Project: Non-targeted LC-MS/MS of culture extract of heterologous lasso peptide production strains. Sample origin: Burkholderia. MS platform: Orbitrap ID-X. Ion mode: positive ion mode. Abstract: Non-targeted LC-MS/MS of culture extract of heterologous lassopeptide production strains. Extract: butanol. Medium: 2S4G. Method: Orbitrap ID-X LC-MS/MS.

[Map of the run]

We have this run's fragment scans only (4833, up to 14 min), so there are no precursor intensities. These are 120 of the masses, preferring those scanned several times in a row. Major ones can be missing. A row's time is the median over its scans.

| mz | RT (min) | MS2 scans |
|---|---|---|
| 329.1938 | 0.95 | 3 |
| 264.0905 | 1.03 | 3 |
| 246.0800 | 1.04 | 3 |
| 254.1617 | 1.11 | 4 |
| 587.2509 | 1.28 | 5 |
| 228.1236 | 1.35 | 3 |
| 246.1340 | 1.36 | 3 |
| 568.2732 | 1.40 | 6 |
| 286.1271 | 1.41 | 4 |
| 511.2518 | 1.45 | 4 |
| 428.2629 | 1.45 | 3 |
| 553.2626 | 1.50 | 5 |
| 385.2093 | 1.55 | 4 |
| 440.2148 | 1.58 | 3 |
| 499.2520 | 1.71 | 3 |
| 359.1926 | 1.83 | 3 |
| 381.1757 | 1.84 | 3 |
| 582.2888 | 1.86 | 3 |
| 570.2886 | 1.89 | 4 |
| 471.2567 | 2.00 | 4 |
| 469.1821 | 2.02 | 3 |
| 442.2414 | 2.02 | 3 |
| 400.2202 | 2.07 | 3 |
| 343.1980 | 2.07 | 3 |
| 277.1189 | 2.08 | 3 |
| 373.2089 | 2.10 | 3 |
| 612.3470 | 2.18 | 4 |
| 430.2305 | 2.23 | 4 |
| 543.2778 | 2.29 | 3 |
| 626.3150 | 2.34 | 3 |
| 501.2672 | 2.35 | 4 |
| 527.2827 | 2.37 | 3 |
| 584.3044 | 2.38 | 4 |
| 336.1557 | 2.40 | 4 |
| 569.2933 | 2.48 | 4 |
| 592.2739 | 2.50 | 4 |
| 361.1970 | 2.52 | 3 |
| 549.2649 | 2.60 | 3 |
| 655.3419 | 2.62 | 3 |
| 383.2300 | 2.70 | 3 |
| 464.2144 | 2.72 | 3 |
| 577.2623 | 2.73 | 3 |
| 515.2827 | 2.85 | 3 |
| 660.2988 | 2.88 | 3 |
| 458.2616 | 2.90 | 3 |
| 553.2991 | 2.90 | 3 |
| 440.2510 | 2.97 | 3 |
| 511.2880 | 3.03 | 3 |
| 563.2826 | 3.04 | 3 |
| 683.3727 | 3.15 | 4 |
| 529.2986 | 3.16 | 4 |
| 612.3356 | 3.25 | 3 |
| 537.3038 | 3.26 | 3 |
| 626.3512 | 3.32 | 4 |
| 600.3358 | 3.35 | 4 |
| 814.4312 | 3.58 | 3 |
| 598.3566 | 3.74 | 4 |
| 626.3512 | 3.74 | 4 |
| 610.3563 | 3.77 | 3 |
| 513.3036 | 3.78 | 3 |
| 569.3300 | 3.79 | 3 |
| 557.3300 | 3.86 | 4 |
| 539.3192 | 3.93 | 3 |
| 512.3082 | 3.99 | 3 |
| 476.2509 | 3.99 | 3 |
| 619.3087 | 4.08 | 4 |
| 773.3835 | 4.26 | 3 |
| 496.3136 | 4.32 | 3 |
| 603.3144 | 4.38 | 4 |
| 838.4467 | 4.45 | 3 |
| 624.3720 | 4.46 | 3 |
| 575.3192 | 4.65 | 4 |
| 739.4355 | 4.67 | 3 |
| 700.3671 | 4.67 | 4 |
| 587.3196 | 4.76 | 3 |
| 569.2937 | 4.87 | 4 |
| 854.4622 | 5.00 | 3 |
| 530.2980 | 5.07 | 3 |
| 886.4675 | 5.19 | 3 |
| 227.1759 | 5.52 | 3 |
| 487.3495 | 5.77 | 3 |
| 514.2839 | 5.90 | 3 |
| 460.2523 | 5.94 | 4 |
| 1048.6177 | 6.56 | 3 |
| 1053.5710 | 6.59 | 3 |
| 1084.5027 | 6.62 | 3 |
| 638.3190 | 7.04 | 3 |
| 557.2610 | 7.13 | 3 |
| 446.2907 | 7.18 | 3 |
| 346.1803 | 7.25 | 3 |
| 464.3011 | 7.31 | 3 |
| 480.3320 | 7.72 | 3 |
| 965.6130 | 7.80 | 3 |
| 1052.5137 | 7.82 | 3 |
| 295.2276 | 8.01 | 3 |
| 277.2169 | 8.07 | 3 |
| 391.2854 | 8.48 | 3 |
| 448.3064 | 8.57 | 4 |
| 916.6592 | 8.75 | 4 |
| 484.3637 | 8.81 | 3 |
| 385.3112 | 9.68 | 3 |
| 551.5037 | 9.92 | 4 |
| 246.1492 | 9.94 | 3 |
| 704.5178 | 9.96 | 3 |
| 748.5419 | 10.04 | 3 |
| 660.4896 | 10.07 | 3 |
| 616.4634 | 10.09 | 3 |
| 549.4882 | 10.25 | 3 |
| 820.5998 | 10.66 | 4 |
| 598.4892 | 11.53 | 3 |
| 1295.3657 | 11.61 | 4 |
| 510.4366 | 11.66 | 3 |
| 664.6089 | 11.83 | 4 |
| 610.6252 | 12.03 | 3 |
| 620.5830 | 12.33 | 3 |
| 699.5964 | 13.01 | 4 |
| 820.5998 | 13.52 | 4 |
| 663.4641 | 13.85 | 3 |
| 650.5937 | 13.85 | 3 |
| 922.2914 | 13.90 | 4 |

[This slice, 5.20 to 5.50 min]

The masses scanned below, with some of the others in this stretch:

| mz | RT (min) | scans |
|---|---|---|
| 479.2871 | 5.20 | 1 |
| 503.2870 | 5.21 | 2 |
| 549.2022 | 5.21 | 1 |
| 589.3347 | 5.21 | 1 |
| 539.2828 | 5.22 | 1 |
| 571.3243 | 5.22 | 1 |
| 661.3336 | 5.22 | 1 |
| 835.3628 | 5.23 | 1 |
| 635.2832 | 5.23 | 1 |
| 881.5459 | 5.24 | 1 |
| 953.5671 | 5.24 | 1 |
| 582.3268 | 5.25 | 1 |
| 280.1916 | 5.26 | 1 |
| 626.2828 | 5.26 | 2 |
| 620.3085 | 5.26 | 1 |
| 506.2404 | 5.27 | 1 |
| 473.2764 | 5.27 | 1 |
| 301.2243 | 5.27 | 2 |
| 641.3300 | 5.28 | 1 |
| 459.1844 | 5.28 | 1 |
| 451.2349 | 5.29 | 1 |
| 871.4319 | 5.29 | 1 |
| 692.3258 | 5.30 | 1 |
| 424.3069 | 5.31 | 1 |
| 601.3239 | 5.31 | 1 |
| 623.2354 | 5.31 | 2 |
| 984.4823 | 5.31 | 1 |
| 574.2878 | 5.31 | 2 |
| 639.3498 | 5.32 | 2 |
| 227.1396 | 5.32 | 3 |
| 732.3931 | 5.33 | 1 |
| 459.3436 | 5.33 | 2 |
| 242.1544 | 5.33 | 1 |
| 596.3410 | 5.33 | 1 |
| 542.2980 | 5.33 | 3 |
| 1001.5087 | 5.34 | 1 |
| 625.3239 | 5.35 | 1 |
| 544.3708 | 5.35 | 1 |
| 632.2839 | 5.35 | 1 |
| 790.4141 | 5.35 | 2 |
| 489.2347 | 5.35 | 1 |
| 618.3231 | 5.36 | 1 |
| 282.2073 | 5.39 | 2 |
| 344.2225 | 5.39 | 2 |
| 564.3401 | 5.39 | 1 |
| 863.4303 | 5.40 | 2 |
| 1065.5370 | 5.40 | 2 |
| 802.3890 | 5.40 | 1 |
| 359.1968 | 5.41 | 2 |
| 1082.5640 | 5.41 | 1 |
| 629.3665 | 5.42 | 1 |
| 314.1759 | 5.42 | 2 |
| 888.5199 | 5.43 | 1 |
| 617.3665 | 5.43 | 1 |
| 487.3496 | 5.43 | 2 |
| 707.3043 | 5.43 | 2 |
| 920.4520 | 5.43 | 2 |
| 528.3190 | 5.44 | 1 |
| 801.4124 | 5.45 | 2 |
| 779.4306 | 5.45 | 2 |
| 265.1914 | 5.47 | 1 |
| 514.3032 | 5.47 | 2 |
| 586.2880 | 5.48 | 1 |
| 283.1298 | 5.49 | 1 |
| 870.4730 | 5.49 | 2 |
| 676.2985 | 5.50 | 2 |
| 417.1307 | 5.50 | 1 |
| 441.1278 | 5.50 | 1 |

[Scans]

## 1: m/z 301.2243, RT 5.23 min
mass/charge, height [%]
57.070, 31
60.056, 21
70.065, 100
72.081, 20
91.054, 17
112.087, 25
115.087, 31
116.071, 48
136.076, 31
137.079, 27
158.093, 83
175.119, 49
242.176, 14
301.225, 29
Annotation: Likely formula C14H28N4O3 ([M+H]+, ion C14H29N4O3+). (p = 0.97).
Structure candidates for C14H28N4O3 [M+H]+, most likely first:
- 5-(diaminomethylideneamino)-2-(octanoylamino)pentanoic acid, CCCCCCCC(=O)NC(CCCNC(=N)N)C(=O)O (in silico): 0.12
- something else: 0.88
Peak assignments:
- 301.225 C14H29N4O3+ precursor
- 242.176 C13H24NO3+ (CH5N3 lost)
- 175.119 C6H15N4O2+
- 158.093 C6H12N3O2+
- 136.076 C8H10NO+
- 116.071 C5H10NO2+
- 115.087 C5H11N2O+
- 112.087 C5H10N3+
- 91.054 C7H7+
- 72.081 C4H10N+
- 70.065 C4H8N+
- 57.070 C4H9+

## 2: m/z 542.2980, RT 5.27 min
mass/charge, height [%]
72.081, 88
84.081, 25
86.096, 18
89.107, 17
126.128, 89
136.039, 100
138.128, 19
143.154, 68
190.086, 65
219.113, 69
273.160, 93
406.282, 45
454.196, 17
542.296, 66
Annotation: Likely formula C28H39N5O6 ([M+H]+, ion C28H40N5O6+). (p = 0.77). Class: Benzene and substituted derivatives.
Peak assignments:
- 542.296 C28H40N5O6+ precursor
- 454.196 C24H28N3O6+ (C4H12N2 lost)
- 406.282 C21H36N5O3+
- 273.160 C16H21N2O2+
- 219.113 C12H15N2O2+
- 190.086 C11H12NO2+
- 143.154 C8H19N2+
- 138.128 C9H16N+
- 136.039 C7H6NO2+
- 126.128 C8H16N+
- 89.107 C4H13N2+
- 86.096 C5H12N+
- 84.081 C5H10N+
- 72.081 C4H10N+

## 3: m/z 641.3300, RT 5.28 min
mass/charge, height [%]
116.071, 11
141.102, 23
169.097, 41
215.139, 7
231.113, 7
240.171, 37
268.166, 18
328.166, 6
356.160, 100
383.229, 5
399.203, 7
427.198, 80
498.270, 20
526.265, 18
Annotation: Likely formula C32H44N6O8 ([M+H]+, ion C32H45N6O8+). (p = 0.99).
Peak assignments:
- 526.265 C27H36N5O6+
- 498.270 C26H36N5O5+
- 427.198 C22H27N4O5+
- 383.229 C18H31N4O5+
- 356.160 C19H22N3O4+
- 328.166 C18H22N3O3+
- 268.166 C13H22N3O3+
- 240.171 C12H22N3O2+
- 231.113 C13H15N2O2+
- 215.139 C10H19N2O3+
- 169.097 C8H13N2O2+
- 141.102 C7H13N2O+
- 116.071 C5H10NO2+

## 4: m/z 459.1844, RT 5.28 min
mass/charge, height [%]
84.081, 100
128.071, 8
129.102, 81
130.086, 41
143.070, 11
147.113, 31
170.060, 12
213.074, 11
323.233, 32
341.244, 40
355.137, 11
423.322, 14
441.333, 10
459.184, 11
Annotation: By mass alone: 147.113 C6H15N2O2+, 143.070 C7H11O3+, 130.086 C6H12NO2+, 129.102 C6H13N2O+, 128.071 C6H10NO2+, 84.081 C5H10N+. Possible markers: 84.081 (lysine or pipecolate immonium).

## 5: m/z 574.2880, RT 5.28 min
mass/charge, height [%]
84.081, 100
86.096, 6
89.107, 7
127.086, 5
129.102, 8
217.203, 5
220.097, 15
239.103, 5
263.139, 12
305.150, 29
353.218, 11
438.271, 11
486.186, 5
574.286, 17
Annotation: Ion formula probably C28H40N5O8+. (p = 0.51).
Peak assignments:
- 574.286 C28H40N5O8+ precursor
- 486.186 C24H28N3O8+ (C4H12N2 lost)
- 438.271 C21H36N5O5+
- 305.150 C16H21N2O4+
- 263.139 C14H19N2O3+
- 239.103 C11H15N2O4+
- 220.097 C12H14NO3+
- 217.203 C10H25N4O+
- 129.102 C6H13N2O+
- 127.086 C6H11N2O+
- 89.107 C4H13N2+
- 86.096 C5H12N+
- 84.081 C5H10N+

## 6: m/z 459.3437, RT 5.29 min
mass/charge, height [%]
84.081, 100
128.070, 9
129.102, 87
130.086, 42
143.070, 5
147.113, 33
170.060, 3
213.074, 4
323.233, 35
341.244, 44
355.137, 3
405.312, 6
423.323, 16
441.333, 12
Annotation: Likely formula C24H46N2O6 ([M+H]+, ion C24H47N2O6+). (p = 0.99).
Peak assignments:
- 441.333 C24H45N2O5+ (H2O lost)
- 423.323 C24H43N2O4+ (2 H2O lost)
- 405.312 C24H41N2O3+ (3 H2O lost)
- 341.244 C18H33N2O4+
- 147.113 C6H15N2O2+
- 143.070 C7H11O3+
- 130.086 C6H12NO2+
- 129.102 C6H13N2O+
- 128.070 C6H10NO2+
- 84.081 C5H10N+

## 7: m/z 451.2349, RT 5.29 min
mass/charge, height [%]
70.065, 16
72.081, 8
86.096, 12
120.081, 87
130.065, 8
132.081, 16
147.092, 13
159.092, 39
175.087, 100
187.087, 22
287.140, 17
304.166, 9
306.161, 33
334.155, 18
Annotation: Tentatively CC(C)C(NC(=O)C(Cc1c[nH]c2ccccc12)NC(=O)C(N)Cc1ccccc1)C(=O)O or a related isomer (C25H30N4O4, [M+H]+). (p = 0.53).
Peak assignments:
- 334.155 C20H20N3O2+
- 306.161 C19H20N3O+
- 304.166 C16H22N3O3+
- 287.140 C16H19N2O3+
- 187.087 C11H11N2O+
- 175.087 C10H11N2O+
- 159.092 C10H11N2+
- 147.092 C9H11N2+
- 132.081 C9H10N+
- 130.065 C9H8N+
- 120.081 C8H10N+
- 86.096 C5H12N+
- 72.081 C4H10N+
- 70.065 C4H8N+

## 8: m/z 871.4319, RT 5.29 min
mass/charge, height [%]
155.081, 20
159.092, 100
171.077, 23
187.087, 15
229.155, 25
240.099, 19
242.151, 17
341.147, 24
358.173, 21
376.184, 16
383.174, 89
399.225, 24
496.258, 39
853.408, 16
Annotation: By mass alone: 171.077 C7H11N2O3+, 159.092 C10H11N2+, 155.081 C7H11N2O2+. Possible markers: 159.092 (tryptophan immonium).

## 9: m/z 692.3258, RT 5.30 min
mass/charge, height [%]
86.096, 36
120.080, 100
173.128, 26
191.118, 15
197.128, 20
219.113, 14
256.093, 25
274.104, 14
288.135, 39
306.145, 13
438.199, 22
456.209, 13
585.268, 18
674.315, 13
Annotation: Neutral losses: H2O to 674.315. By mass alone: 120.080 C8H10N+, 86.096 C5H12N+. Possible markers: 120.080 (phenylalanine immonium), 86.096 (leucine or isoleucine immonium).

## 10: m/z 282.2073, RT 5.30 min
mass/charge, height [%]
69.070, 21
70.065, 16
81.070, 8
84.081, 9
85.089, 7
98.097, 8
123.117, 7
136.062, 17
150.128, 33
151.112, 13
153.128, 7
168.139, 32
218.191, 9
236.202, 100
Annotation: Likely formula C16H27NO3 ([M+H]+, ion C16H28NO3+). (p = 0.90).
Peak assignments:
- 236.202 C15H26NO+ (CH2O2 lost)
- 218.191 C15H24N+ (CH2O2 + H2O lost)
- 168.139 C10H18NO+
- 153.128 C10H17O+
- 151.112 C10H15O+
- 150.128 C10H16N+
- 123.117 C9H15+
- 98.097 C6H12N+
- 84.081 C5H10N+
- 81.070 C6H9+
- 70.065 C4H8N+
- 69.070 C5H9+

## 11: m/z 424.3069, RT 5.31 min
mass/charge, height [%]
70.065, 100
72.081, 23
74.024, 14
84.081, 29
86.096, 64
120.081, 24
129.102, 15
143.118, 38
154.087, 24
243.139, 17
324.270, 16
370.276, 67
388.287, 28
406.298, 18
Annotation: Ion formula probably C24H42NO5+. (p = 0.80).
Peak assignments:
- 154.087 C8H12NO2+
- 120.081 C8H10N+
- 86.096 C5H12N+
- 84.081 C5H10N+
- 74.024 C2H4NO2+
- 72.081 C4H10N+
- 70.065 C4H8N+

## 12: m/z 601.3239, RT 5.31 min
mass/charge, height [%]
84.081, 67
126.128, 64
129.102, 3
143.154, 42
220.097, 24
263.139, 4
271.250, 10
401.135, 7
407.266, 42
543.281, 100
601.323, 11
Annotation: Candidate ion formulas, none certain: C31H45N4O8+ 0.16. By mass alone: 143.154 C8H19N2+, 126.128 C8H16N+, 84.081 C5H10N+. Possible markers: 84.081 (lysine or pipecolate immonium).

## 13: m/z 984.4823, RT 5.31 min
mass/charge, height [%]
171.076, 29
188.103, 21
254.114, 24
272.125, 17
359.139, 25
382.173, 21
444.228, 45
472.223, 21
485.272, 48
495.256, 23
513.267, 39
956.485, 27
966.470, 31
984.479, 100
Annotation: Neutral losses: H2O to 966.470, CO to 956.485. By mass alone: 171.076 C7H11N2O3+.

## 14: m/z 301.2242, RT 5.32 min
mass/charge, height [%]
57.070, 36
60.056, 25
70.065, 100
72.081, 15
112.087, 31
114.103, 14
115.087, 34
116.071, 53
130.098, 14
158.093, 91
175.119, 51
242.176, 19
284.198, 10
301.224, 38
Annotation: Likely formula C14H28N4O3 ([M+H]+, ion C14H29N4O3+). (p = 1.00). Class: Carboxylic acids and derivatives.
Structure candidates for C14H28N4O3 [M+H]+, most likely first:
- 5-(diaminomethylideneamino)-2-(octanoylamino)pentanoic acid, CCCCCCCC(=O)NC(CCCNC(=N)N)C(=O)O (in silico): 0.12
- something else: 0.88
Peak assignments:
- 301.224 C14H29N4O3+ precursor
- 284.198 C14H26N3O3+ (NH3 lost)
- 242.176 C13H24NO3+ (CH5N3 lost)
- 175.119 C6H15N4O2+
- 158.093 C6H12N3O2+
- 130.098 C5H12N3O+
- 116.071 C5H10NO2+
- 115.087 C5H11N2O+
- 114.103 C5H12N3+
- 112.087 C5H10N3+
- 72.081 C4H10N+
- 70.065 C4H8N+
- 57.070 C4H9+

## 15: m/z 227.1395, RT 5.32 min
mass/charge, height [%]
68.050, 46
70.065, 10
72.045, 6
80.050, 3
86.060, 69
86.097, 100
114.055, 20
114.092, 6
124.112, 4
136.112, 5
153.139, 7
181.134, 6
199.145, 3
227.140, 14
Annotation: cyclo(L-Leu-L-4-Hyp), C11H18N2O3, [M+H]+, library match (level 2). SMILES CC(C)CC1NC(=O)C2CC(O)CN2C1=O No standard was run, so an isomer is possible.
Peak assignments:
- 227.140 C11H19N2O3+ precursor
- 199.145 C10H19N2O2+ (CO lost)
- 181.134 C10H17N2O+ (CH2O2 lost)
- 153.139 C9H17N2+ (C2H2O3 lost)
- 136.112 C9H14N+ (C2H5NO3 lost)
- 114.092 C6H12NO+
- 114.055 C5H8NO2+
- 86.097 C5H12N+
- 86.060 C4H8NO+
- 68.050 C4H6N+

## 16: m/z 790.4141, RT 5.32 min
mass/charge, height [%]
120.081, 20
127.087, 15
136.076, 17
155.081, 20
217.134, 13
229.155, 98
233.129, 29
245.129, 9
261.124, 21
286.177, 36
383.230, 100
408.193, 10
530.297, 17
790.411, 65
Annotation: [M+H]+ of C41H55N7O9; probably CCC(C)C(NC(=O)C1CCCN1C(=O)CNC(=O)C1CCCN1C(=O)C(Cc1ccccc1)NC(=O)C1CCCN1C(=O)C(N)Cc1ccc(O)cc1)C(=O)O or a near isomer. (p = 0.72).
Peak assignments:
- 790.411 C41H56N7O9+ precursor
- 530.297 C27H40N5O6+
- 383.230 C18H31N4O5+
- 261.124 C14H17N2O3+
- 245.129 C14H17N2O2+
- 233.129 C13H17N2O2+
- 229.155 C11H21N2O3+
- 217.134 C13H17N2O+
- 155.081 C7H11N2O2+
- 136.076 C8H10NO+
- 127.087 C6H11N2O+
- 120.081 C8H10N+

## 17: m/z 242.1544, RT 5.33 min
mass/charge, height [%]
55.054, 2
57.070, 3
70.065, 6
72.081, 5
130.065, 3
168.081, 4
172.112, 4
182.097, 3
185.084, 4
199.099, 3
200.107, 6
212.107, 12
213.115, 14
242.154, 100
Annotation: Composition C16H20NO+; not identified further. (p = 0.99).
Peak assignments:
- 242.154 C16H20NO+ precursor
- 213.115 C14H15NO+•
- 212.107 C14H14NO+ (C2H6 lost)
- 200.107 C13H14NO+ (C3H6 lost)
- 199.099 C13H13NO+•
- 185.084 C12H11NO+•
- 182.097 C13H12N+ (C3H8O lost)
- 172.112 C12H14N+ (C4H6O lost)
- 168.081 C12H10N+ (C4H10O lost)
- 130.065 C9H8N+
- 72.081 C4H10N+
- 70.065 C4H8N+
- 57.070 C4H9+
- 55.054 C4H7+

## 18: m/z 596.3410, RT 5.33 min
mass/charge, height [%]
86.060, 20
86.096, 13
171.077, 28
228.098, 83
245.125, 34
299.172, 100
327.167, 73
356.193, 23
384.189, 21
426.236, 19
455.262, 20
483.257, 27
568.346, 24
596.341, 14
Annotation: Likely formula C27H45N7O8 ([M+H]+, ion C27H46N7O8+). (p = 0.99). Class: Carboxylic acids and derivatives.
Peak assignments:
- 596.341 C27H46N7O8+ precursor
- 568.346 C26H46N7O7+ (CO lost)
- 483.257 C21H35N6O7+
- 426.236 C19H32N5O6+
- 384.189 C16H26N5O6+
- 356.193 C15H26N5O5+
- 327.167 C14H23N4O5+
- 299.172 C13H23N4O4+
- 245.125 C9H17N4O4+
- 228.098 C9H14N3O4+
- 171.077 C7H11N2O3+
- 86.096 C5H12N+
- 86.060 C4H8NO+

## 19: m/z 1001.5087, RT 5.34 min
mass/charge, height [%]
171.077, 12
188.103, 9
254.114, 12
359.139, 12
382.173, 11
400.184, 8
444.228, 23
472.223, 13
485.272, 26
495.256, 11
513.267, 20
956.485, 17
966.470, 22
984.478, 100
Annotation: Neutral losses: NH3 to 984.478, H2O + NH3 to 966.470, CH3NO to 956.485. By mass alone: 171.077 C7H11N2O3+.

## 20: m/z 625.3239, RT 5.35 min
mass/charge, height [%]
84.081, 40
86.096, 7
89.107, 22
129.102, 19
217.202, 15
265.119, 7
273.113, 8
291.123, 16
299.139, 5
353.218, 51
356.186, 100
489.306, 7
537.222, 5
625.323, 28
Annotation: By mass alone: 129.102 C6H13N2O+, 89.107 C4H13N2+, 86.096 C5H12N+, 84.081 C5H10N+. Possible markers: 84.081 (lysine or pipecolate immonium).

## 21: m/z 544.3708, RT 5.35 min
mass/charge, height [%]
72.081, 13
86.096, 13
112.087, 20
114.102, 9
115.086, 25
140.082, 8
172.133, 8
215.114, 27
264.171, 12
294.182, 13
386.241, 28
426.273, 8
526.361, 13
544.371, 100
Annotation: Ion formula probably C26H50N5O7+. This ion alone may not settle the call. (p = 0.58).
Peak assignments:
- 544.371 C26H50N5O7+ precursor
- 526.361 C26H48N5O6+ (H2O lost)
- 294.182 C15H24N3O3+
- 264.171 C14H22N3O2+
- 215.114 C8H15N4O3+
- 172.133 C9H18NO2+
- 140.082 C6H10N3O+
- 115.086 C5H11N2O+
- 114.102 C5H12N3+
- 112.087 C5H10N3+
- 86.096 C5H12N+
- 72.081 C4H10N+

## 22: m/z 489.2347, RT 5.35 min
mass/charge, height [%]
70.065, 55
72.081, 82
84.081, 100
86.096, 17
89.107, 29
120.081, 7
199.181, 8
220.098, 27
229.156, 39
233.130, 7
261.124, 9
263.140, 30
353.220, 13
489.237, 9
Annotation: Tentatively Cepaciachelin, NCCCCNC(=O)C(CCCCNC(=O)c1cccc(O)c1O)NC(=O)c1cccc(O)c1O (C24H32N4O7, [M+H]+). (p = 0.69). Class: Benzene and substituted derivatives.
Structure candidates for C24H32N4O7 [M+H]+, most likely first:
- Cepaciachelin, NCCCCNC(=O)C(CCCCNC(=O)c1cccc(O)c1O)NC(=O)c1cccc(O)c1O: 0.69
- something else: 0.31
Peak assignments:
- 489.237 C24H33N4O7+ precursor
- 261.124 C14H17N2O3+
- 233.130 C13H17N2O2+
- 229.156 C11H21N2O3+
- 220.098 C12H14NO3+
- 199.181 C11H23N2O+
- 120.081 C8H10N+
- 89.107 C4H13N2+
- 86.096 C5H12N+
- 84.081 C5H10N+
- 72.081 C4H10N+
- 70.065 C4H8N+

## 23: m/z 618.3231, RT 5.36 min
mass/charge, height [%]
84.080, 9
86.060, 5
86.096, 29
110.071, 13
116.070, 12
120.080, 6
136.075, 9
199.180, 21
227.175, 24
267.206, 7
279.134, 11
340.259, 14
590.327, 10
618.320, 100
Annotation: Elutes with scan 18, and together they fit one molecule, C27H45N7O8, as [M+H]+ there and [M+Na]+ here. From this scan alone: Candidate ion formulas, none certain: C33H41FN7O4+ 0.88. If right, neutral C33H40FN7O4, [M+H]+. Assuming C33H41FN7O4+: peaks explained: 590.327 C32H41FN7O3+, 279.134 C14H19N2O4+, 267.206 C15H27N2O2+, 227.175 C12H23N2O2+, 199.180 C11H23N2O+, 120.080 C8H10N+, 116.070 C5H10NO2+, 110.071 C5H8N3+, 86.096 C5H12N+, 86.060 C4H8NO+, 84.080 C5H10N+. Neutral losses: CO to 590.327.

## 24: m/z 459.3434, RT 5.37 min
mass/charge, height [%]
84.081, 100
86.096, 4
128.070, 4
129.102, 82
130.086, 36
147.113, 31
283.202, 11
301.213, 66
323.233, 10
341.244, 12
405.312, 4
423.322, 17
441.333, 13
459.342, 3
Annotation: Likely formula C24H46N2O6 ([M+H]+, ion C24H47N2O6+). (p = 0.71).
Peak assignments:
- 459.342 C24H47N2O6+ precursor
- 441.333 C24H45N2O5+ (H2O lost)
- 423.322 C24H43N2O4+ (2 H2O lost)
- 341.244 C18H33N2O4+
- 301.213 C15H29N2O4+
- 283.202 C15H27N2O3+
- 147.113 C6H15N2O2+
- 130.086 C6H12NO2+
- 129.102 C6H13N2O+
- 128.070 C6H10NO2+
- 86.096 C5H12N+
- 84.081 C5H10N+

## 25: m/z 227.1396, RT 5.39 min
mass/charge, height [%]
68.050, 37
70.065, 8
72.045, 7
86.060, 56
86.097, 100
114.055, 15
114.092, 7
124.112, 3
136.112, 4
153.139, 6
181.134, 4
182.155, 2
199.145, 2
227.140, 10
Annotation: Formula C11H18N2O3, ion [M+H]+. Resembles cyclo(L-Leu-L-4-Hyp) (CC(C)CC1NC(=O)C2CC(O)CN2C1=O) but not peak for peak; possibly an isomer. Class: Organic acids and derivatives > Carboxylic acids and derivatives.
Peak assignments:
- 227.140 C11H19N2O3+ precursor
- 199.145 C10H19N2O2+ (CO lost)
- 181.134 C10H17N2O+ (CH2O2 lost)
- 153.139 C9H17N2+ (C2H2O3 lost)
- 136.112 C9H14N+ (C2H5NO3 lost)
- 124.112 C8H14N+
- 114.092 C6H12NO+
- 114.055 C5H8NO2+
- 86.097 C5H12N+
- 86.060 C4H8NO+
- 72.045 C3H6NO+
- 70.065 C4H8N+
- 68.050 C4H6N+

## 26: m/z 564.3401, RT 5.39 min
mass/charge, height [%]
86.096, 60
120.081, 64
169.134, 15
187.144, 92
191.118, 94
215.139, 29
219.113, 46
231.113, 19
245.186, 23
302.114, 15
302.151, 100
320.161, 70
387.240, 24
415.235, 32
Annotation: Likely formula C28H45N5O7 ([M+H]+, ion C28H46N5O7+). (p = 0.99). Class: Polypeptides.
Peak assignments:
- 415.235 C22H31N4O4+
- 387.240 C21H31N4O3+
- 320.161 C16H22N3O4+
- 302.151 C16H20N3O3+
- 302.114 C15H16N3O4+
- 245.186 C12H25N2O3+
- 231.113 C13H15N2O2+
- 219.113 C12H15N2O2+
- 215.139 C10H19N2O3+
- 191.118 C11H15N2O+
- 187.144 C9H19N2O2+
- 169.134 C9H17N2O+
- 120.081 C8H10N+
- 86.096 C5H12N+

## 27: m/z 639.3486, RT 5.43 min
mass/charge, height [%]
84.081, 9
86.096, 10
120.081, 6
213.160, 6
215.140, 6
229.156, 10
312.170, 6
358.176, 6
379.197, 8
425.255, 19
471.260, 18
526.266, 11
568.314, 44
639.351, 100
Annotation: Likely formula C31H48N6O7 ([M+Na]+, ion C31H48N6NaO7+). (p = 0.89). Class: Polypeptides. This ion alone may not settle the call.
Peak assignments:
- 639.351 C31H48N6NaO7+ precursor
- 568.314 C30H42N5O6+
- 358.176 C19H24N3O4+
- 215.140 C10H19N2O3+
- 213.160 C11H21N2O2+
- 120.081 C8H10N+
- 86.096 C5H12N+
- 84.081 C5H10N+

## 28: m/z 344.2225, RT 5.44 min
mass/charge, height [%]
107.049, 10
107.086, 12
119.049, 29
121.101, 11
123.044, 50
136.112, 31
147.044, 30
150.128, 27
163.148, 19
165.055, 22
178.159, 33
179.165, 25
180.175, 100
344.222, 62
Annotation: Likely formula C21H29NO3 ([M+H]+, ion C21H30NO3+). (p = 0.82).
Peak assignments:
- 344.222 C21H30NO3+ precursor
- 180.175 C12H22N+
- 178.159 C12H20N+
- 165.055 C9H9O3+
- 163.148 C12H19+
- 150.128 C10H16N+
- 147.044 C9H7O2+
- 136.112 C9H14N+
- 123.044 C7H7O2+
- 121.101 C9H13+
- 119.049 C8H7O+
- 107.086 C8H11+
- 107.049 C7H7O+

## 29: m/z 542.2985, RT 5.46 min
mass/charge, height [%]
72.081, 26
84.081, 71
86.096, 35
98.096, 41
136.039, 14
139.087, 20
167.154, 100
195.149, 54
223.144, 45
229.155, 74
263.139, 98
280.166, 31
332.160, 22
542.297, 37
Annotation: Ion formula probably C28H40N5O6+. A better scan would help confirm this. (p = 0.76).
Peak assignments:
- 542.297 C28H40N5O6+ precursor
- 332.160 C17H22N3O4+
- 280.166 C14H22N3O3+
- 263.139 C14H19N2O3+
- 229.155 C11H21N2O3+
- 223.144 C12H19N2O2+
- 195.149 C11H19N2O+
- 167.154 C10H19N2+
- 139.087 C7H11N2O+
- 136.039 C7H6NO2+
- 98.096 C6H12N+
- 86.096 C5H12N+
- 84.081 C5H10N+
- 72.081 C4H10N+

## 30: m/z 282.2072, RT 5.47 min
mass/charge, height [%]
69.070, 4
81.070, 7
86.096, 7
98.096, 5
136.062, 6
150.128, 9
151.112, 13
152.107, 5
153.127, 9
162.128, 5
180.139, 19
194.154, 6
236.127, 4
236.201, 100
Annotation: Likely formula C16H27NO3 ([M+H]+, ion C16H28NO3+). (p = 0.89).
Peak assignments:
- 236.201 C15H26NO+ (CH2O2 lost)
- 194.154 C12H20NO+ (C4H8O2 lost)
- 180.139 C11H18NO+
- 162.128 C11H16N+
- 153.127 C10H17O+
- 152.107 C9H14NO+
- 151.112 C10H15O+
- 150.128 C10H16N+
- 98.096 C6H12N+
- 86.096 C5H12N+
- 81.070 C6H9+

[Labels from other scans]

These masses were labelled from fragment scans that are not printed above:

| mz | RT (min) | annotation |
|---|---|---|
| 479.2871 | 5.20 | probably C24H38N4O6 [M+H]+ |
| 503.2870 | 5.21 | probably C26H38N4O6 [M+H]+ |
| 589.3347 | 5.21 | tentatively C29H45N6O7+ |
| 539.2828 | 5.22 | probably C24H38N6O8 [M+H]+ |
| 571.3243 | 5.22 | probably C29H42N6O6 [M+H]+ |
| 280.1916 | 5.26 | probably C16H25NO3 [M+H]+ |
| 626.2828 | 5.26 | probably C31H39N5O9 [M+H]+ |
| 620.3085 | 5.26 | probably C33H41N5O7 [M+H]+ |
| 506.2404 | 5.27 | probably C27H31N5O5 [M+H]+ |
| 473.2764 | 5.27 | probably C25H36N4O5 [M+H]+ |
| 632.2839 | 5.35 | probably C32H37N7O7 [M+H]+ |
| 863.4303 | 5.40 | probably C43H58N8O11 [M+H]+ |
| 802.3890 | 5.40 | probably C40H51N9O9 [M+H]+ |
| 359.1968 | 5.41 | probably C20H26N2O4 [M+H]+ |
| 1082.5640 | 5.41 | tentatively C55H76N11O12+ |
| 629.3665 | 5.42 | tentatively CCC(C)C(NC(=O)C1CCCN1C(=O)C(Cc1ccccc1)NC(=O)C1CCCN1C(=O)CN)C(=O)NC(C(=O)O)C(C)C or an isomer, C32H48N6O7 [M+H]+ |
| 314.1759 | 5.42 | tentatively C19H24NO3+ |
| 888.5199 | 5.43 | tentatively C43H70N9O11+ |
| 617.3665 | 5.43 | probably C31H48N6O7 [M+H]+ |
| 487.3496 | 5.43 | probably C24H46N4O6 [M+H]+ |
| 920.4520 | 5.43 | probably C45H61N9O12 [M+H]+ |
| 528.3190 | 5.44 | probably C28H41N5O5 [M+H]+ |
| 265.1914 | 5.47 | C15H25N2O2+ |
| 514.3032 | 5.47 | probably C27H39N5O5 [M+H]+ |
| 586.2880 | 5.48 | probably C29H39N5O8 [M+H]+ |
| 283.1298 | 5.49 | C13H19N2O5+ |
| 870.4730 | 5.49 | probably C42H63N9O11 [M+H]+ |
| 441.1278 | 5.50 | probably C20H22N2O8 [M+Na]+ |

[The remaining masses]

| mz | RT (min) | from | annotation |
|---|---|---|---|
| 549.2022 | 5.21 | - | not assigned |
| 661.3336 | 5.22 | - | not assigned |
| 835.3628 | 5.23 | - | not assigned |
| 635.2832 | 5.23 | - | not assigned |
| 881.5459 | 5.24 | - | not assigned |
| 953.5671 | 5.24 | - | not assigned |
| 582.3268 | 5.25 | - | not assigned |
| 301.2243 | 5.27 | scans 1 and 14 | probably C14H28N4O3 [M+H]+ |
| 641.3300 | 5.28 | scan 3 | probably C32H44N6O8 [M+H]+ |
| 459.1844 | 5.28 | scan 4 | not assigned |
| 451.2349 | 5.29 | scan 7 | tentatively CC(C)C(NC(=O)C(Cc1c[nH]c2ccccc12)NC(=O)C(N)Cc1ccccc1)C(=O)O or an isomer, C25H30N4O4 [M+H]+ |
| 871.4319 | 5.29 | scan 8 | not assigned |
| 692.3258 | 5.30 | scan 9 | not assigned |
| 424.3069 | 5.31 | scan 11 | tentatively C24H42NO5+ |
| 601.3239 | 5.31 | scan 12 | not assigned |
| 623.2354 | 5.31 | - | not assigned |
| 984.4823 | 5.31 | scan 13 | not assigned |
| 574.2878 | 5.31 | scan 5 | tentatively C28H40N5O8+ |
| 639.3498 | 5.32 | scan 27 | probably C31H48N6O7 [M+Na]+ |
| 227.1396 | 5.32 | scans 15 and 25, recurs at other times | putatively cyclo(L-Leu-L-4-Hyp) or an isomer, C11H18N2O3 [M+H]+ (perhaps background, or a peak's tail) |
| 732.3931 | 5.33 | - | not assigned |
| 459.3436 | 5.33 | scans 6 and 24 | probably C24H46N2O6 [M+H]+ |
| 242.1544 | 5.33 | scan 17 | C16H20NO+ |
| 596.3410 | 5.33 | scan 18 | probably C27H45N7O8 [M+H]+ |
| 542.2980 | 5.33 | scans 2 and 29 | probably C28H39N5O6 [M+H]+ |
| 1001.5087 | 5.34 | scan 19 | not assigned |
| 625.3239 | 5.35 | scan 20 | not assigned |
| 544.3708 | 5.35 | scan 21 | tentatively C26H50N5O7+ |
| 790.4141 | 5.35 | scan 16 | likely CCC(C)C(NC(=O)C1CCCN1C(=O)CNC(=O)C1CCCN1C(=O)C(Cc1ccccc1)NC(=O)C1CCCN1C(=O)C(N)Cc1ccc(O)cc1)C(=O)O or an isomer, C41H55N7O9 [M+H]+ |
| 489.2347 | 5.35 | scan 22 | tentatively Cepaciachelin, C24H32N4O7 [M+H]+ |
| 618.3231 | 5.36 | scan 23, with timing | probably [M+Na]+ of the molecule that gives 596.3410 (C27H45N7O8) |
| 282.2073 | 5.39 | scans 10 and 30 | probably C16H27NO3 [M+H]+ |
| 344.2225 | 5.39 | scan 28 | probably C21H29NO3 [M+H]+ |
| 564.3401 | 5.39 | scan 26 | probably C28H45N5O7 [M+H]+ |
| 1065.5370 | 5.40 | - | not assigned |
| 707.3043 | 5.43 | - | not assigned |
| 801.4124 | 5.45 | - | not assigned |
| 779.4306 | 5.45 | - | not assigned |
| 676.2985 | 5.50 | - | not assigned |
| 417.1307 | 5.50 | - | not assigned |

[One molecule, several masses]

- At 5.33 min, 2 masses probably come from one molecule, C27H45N7O8: 596.3410 [M+H]+ and 618.3231 [M+Na]+.